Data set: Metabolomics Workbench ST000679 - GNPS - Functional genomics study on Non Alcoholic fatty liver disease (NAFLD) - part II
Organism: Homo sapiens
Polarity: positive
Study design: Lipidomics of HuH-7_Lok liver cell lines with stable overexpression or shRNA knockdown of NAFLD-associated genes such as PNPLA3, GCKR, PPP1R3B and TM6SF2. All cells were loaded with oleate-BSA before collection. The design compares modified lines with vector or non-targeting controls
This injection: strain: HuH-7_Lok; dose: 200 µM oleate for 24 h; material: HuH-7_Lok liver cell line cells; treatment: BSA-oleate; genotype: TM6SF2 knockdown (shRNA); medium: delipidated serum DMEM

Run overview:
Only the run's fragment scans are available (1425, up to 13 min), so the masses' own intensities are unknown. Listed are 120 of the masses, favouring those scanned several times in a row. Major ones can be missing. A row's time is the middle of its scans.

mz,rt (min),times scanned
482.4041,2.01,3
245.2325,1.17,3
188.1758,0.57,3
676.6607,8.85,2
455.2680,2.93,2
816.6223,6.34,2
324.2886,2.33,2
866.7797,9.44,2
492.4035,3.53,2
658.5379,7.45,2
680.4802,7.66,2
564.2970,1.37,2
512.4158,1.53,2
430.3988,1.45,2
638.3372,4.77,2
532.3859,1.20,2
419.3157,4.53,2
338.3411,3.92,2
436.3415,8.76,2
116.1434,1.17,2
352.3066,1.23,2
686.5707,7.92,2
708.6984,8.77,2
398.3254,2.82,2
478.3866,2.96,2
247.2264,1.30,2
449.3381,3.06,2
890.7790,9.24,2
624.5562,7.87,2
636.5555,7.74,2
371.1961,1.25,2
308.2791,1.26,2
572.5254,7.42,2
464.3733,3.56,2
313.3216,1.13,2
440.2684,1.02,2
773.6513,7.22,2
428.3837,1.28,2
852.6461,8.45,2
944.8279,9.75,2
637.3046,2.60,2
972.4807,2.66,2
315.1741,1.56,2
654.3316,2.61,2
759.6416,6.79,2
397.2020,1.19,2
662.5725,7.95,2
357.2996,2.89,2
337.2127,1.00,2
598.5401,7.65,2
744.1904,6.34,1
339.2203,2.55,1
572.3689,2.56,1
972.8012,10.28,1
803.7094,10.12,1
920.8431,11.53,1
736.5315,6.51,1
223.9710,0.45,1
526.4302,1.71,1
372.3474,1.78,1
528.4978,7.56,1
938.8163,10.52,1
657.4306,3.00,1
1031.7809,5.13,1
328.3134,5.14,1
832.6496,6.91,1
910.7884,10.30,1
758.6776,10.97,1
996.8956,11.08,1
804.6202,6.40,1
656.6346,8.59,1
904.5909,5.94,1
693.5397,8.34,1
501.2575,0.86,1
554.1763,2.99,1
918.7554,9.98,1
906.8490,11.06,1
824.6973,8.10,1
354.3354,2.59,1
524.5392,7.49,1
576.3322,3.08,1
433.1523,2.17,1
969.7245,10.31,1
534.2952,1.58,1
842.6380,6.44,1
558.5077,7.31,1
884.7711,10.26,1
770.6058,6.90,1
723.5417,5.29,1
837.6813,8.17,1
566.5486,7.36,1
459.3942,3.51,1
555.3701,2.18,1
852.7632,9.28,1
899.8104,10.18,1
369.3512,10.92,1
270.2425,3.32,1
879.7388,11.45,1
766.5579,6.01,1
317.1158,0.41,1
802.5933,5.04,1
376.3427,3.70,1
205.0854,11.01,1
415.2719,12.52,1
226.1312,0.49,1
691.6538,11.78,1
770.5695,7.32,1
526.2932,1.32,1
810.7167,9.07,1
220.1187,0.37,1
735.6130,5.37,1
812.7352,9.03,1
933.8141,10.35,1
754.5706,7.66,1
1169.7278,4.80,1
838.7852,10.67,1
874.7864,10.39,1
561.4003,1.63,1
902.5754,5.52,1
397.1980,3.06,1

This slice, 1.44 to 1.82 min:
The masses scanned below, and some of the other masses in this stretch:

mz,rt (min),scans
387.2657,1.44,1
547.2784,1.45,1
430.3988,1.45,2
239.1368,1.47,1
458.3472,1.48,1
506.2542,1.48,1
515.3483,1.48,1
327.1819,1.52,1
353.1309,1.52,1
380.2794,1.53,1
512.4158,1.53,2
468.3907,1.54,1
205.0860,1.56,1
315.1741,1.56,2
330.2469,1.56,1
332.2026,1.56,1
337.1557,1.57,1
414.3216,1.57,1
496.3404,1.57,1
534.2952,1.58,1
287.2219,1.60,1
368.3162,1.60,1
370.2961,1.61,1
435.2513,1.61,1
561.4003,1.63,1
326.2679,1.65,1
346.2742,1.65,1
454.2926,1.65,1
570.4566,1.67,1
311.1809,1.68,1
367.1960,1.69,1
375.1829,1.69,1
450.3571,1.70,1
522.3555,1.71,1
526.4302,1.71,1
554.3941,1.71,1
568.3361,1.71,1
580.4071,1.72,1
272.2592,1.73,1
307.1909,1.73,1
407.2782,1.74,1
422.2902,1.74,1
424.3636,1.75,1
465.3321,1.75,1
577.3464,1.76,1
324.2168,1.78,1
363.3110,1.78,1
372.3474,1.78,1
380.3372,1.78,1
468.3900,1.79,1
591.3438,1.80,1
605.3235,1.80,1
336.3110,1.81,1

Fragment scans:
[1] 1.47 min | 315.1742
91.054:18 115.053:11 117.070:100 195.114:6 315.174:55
Small ions: 117.070 C9H9+, 91.054 C7H7+. Formula: undetermined. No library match.

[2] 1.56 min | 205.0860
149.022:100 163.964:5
Neutral losses: C4H8 to 149.022. Composition C12H13O3+; not identified further. This scan alone may not settle the call.

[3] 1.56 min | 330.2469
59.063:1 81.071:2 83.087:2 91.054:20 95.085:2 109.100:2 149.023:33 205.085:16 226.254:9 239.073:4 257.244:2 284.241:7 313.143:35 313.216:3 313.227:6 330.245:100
Neutral losses: CH2O2 to 284.241. Likely formula C18H35NO2S ([M+H]+, ion C18H36NO2S+).

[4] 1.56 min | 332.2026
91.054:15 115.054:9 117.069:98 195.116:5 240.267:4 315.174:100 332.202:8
Assigned ions: 315.174 C23H23O+, 117.069 C9H9+. Best ion formula, uncertain: C23H26NO+.

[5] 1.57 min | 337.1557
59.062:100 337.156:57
Best ion formula, uncertain: C23H22NaO+. This ion alone may not settle the call.

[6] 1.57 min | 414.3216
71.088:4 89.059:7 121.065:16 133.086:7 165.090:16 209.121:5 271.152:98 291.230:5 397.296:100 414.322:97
Neutral losses: NH3 to 397.296. [M+NH4]+ of C23H40O5; a weak lead is CCCCCCC(C)(C)c1ccc(OCCOCCOCCOCCO)cc1 or something close to it. This scan alone may not settle the call.
Ranked candidates for C23H40O5 [M+NH4]+: 0.38 CCCCCCC(C)(C)c1ccc(OCCOCCOCCOCCO)cc1 | 0.12 nonoxynol 4, CCCCCCCCCc1ccc(OCCOCCOCCOCCO)cc1 | 0.03 CCCCCC(C)(CC)c1ccc(OCCOCCOCCOCCO)cc1 | 0.47 not listed

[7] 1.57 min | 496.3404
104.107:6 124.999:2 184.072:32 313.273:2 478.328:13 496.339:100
Assigned ions: 478.328 C24H49NO6P+, 313.273 C19H37O3+, 184.072 C5H15NO4P+, 104.107 C5H14NO+. LPC 16:0, C24H50NO7P, [M+H]+; lysophosphatidylcholine by its class-specific fragments.

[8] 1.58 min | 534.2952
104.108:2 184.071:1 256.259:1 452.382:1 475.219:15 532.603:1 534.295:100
Appears at about the same time as scan 7, and together they fit one molecule, C24H50NO7P, as [M+H]+ there and [M+K]+ here. Likely the lipid LPC 16:0 (C24H50NO7P, [M+K]+). This ion alone may not settle the call.

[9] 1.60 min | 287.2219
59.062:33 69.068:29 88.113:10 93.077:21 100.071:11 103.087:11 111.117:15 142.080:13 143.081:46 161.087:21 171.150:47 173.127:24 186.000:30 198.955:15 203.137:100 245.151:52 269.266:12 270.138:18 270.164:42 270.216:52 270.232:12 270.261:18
Best ion formula, uncertain: C16H31O4+.

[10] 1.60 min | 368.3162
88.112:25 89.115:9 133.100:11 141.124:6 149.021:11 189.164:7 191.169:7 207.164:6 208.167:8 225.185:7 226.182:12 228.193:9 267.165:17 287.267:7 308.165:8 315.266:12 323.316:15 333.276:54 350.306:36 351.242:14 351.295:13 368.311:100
Neutral losses: H2O to 350.306. Small ions: 88.112 C5H14N+. Formula: undetermined. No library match.

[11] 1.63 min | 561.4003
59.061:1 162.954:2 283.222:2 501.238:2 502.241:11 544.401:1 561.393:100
Best ion formula, uncertain: C28H58NaO9+. This ion alone may not settle the call.

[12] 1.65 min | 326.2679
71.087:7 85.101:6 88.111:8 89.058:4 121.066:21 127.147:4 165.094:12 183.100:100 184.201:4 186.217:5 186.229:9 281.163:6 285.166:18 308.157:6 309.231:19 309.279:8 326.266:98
Small ions: 88.111 C5H14N+, 85.101 C6H13+. Formula: undetermined. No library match.

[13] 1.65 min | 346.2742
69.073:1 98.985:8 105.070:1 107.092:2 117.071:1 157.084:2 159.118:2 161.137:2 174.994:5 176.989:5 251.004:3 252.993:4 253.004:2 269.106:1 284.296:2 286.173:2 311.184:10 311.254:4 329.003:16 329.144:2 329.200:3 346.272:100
Peaks explained: 159.118 C12H15+, 117.071 C9H9+, 105.070 C8H9+. Best ion formula, uncertain: C22H36NO2+.

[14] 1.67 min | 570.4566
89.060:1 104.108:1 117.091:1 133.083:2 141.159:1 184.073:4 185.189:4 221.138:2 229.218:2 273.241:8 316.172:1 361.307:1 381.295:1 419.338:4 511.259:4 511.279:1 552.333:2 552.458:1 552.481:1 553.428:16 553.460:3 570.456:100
Neutral losses: NH3 to 553.428. Likely formula C29H60O9 ([M+NH4]+, ion C29H64NO9+). This scan alone may not settle the call.
Ranked candidates for C29H60O9 [M+NH4]+: 0.34 CCCCCCCCCCCCCOCCOCCOCCOCCOCCOCCOCCOCCO | 0.06 CC(C)CCCCCCCCCCOCCOCCOCCOCCOCCOCCOCCOCCO | 0.60 not listed

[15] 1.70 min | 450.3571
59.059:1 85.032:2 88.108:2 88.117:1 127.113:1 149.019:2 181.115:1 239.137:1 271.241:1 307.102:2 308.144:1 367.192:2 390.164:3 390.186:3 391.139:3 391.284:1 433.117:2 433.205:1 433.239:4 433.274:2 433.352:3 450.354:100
Neutral losses: C3H9N to 391.284. Small ions: 127.113 C8H15O+. Formula: undetermined. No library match.

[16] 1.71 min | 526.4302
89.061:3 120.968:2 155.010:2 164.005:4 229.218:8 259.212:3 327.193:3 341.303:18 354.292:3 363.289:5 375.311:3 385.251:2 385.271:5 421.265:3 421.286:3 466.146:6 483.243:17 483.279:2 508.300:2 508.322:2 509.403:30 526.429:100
Neutral losses: NH3 to 509.403. Best ion formula, uncertain: C27H60NO8+. This scan alone may not settle the call.

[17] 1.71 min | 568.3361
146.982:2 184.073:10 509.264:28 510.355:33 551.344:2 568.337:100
Neutral losses: C3H9N to 509.264. Tentative formulas, best first: C28H52NNaO7P+ 0.56. Top candidate: [M+Na]+ of C28H52NO7P. If C28H52NNaO7P+: assigned ions: 509.264 C25H43NaO7P+, 146.982 C2H5NaO4P+. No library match.

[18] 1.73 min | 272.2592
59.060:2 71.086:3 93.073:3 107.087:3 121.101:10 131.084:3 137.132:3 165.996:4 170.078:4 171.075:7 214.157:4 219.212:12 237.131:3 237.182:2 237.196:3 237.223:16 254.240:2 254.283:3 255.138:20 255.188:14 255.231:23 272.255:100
Neutral losses: H2O + NH3 to 237.223. Small ions: 71.086 C5H11+, 59.060 C2H7N2+. Formula: undetermined. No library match.

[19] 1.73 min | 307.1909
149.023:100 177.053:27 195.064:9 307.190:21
Peaks explained: 195.064 C10H11O4+, 149.023 C8H5O3+. [M+H]+ of C18H26O4; a weak lead is 2-O-(3-methylbutyl) 1-O-pentyl benzene-1,2-dicarboxylate, CCCCCOC(=O)c1ccccc1C(=O)OCCC(C)C or something close to it.

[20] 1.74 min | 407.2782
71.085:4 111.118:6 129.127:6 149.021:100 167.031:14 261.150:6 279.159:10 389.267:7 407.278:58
Composition C24H39O5+; not identified further. This scan alone may not settle the call. Much of the strong signal is not assigned to this ion.

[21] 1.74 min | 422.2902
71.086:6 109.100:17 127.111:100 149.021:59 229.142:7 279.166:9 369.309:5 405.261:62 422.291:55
Best ion formula, uncertain: C24H40NO5+. This ion alone may not settle the call.

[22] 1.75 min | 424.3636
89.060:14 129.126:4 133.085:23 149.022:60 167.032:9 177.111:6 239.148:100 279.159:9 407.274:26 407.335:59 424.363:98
Neutral losses: NH3 to 407.335. Fragments: 407.335 C22H47O6+, 239.148 C10H23O6+, 129.126 C8H17O+. [M+NH4]+ of C22H46O6; a weak lead is Laureth-5, CCCCCCCCCCCCOCCOCCOCCOCCOCCO or something close to it.

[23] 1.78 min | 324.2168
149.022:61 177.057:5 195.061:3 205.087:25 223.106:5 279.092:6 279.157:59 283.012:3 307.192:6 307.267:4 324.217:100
Composition C18H30NO4+; not identified further. This scan alone may not settle the call.

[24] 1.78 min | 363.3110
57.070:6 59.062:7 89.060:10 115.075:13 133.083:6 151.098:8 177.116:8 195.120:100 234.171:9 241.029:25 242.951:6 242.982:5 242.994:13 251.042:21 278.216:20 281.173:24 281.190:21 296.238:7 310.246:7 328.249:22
Assigned product ions: 115.075 C6H11O2+, 57.070 C4H9+. Best ion formula, uncertain: C20H43O5+.

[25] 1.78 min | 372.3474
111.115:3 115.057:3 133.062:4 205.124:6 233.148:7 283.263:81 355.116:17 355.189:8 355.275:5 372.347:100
[M]+ of C22H46NO3; a weak lead is 2-hexadecanoyloxyethyl-(2-hydroxyethyl)-dimethylazanium, CCCCCCCCCCCCCCCC(=O)OCC[N+](C)(C)CCO or something close to it. This scan alone may not settle the call.

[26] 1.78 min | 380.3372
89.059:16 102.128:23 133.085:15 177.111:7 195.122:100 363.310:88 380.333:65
Neutral losses: NH3 to 363.310. Small ions: 102.128 C6H16N+, 89.059 C4H9O2+. Formula: undetermined. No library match.

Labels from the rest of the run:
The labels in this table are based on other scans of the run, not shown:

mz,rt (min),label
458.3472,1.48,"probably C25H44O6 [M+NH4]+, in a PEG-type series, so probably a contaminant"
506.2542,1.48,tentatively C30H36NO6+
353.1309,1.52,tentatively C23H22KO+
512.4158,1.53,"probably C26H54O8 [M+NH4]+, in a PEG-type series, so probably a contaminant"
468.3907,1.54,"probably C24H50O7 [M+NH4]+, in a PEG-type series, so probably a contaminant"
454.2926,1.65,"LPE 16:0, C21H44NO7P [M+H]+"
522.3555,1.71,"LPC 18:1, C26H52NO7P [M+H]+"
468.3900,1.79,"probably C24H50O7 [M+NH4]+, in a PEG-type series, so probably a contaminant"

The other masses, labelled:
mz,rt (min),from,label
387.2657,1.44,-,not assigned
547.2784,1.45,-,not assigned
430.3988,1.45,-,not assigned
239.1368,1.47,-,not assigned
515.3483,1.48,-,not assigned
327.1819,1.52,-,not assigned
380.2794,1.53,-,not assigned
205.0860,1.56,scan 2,probably C12H13O3+
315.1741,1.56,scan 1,not assigned
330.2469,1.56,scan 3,probably C18H35NO2S [M+H]+
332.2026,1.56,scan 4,tentatively C23H26NO+
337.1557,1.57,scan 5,tentatively C23H22NaO+
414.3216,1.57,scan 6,"tentatively CCCCCCC(C)(C)c1ccc(OCCOCCOCCOCCO)cc1 or an isomer, C23H40O5 [M+NH4]+, usually a lab contaminant"
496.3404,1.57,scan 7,"LPC 16:0, C24H50NO7P [M+H]+"
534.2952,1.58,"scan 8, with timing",probably [M+K]+ of the molecule that gives 496.3404 (LPC 16:0)
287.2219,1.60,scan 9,tentatively C16H31O4+
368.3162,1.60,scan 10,not assigned
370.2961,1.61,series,"probably a PEG-type polymer or detergent, in a series 44.026 Da apart in neutral mass"
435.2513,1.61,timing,"probably [M+K]+ of the molecule that gives 414.3216 (tentatively CCCCCCC(C)(C)c1ccc(OCCOCCOCCOCCO)cc1 or an isomer), usually a lab contaminant"
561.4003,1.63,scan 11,tentatively C28H58NaO9+
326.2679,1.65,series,"probably a PEG-type polymer or detergent, in a series 44.026 Da apart in neutral mass"
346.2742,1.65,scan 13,tentatively C22H36NO2+
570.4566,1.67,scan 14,probably C29H60O9 [M+NH4]+
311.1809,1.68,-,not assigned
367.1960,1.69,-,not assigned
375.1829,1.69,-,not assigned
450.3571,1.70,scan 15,not assigned
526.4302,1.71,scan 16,tentatively C27H60NO8+
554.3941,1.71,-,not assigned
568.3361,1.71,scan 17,not assigned
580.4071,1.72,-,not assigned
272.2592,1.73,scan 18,not assigned
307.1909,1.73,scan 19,"tentatively 2-O-(3-methylbutyl) 1-O-pentyl benzene-1,2-dicarboxylate or an isomer, C18H26O4 [M+H]+, usually a lab contaminant"
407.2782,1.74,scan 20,probably C24H39O5+ (the spectrum may be mixed)
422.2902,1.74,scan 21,tentatively C24H40NO5+
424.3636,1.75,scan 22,"tentatively Laureth-5 or an isomer, C22H46O6 [M+NH4]+, usually a lab contaminant"
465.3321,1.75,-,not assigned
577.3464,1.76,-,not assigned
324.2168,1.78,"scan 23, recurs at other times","probably C18H30NO4+ (perhaps background, or a peak's tail)"
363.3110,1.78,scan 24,tentatively C20H43O5+
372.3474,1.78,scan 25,"tentatively 2-hexadecanoyloxyethyl-(2-hydroxyethyl)-dimethylazanium or an isomer, C22H46NO3 [M]+"
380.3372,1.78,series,"probably a PEG-type polymer or detergent, in a series 44.026 Da apart in neutral mass"
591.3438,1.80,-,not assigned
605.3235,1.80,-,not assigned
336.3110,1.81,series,"probably a PEG-type polymer or detergent, in a series 44.026 Da apart in neutral mass"

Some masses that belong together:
- At 1.57 min, 2 masses probably come from one molecule, tentatively CCCCCCC(C)(C)c1ccc(OCCOCCOCCOCCO)cc1 or an isomer (C23H40O5), usually a lab contaminant: 414.3216 [M+NH4]+ and 435.2513 [M+K]+.
- At 1.57 min, 2 masses probably come from one molecule, LPC 16:0 (C24H50NO7P): 496.3404 [M+H]+ and 534.2952 [M+K]+.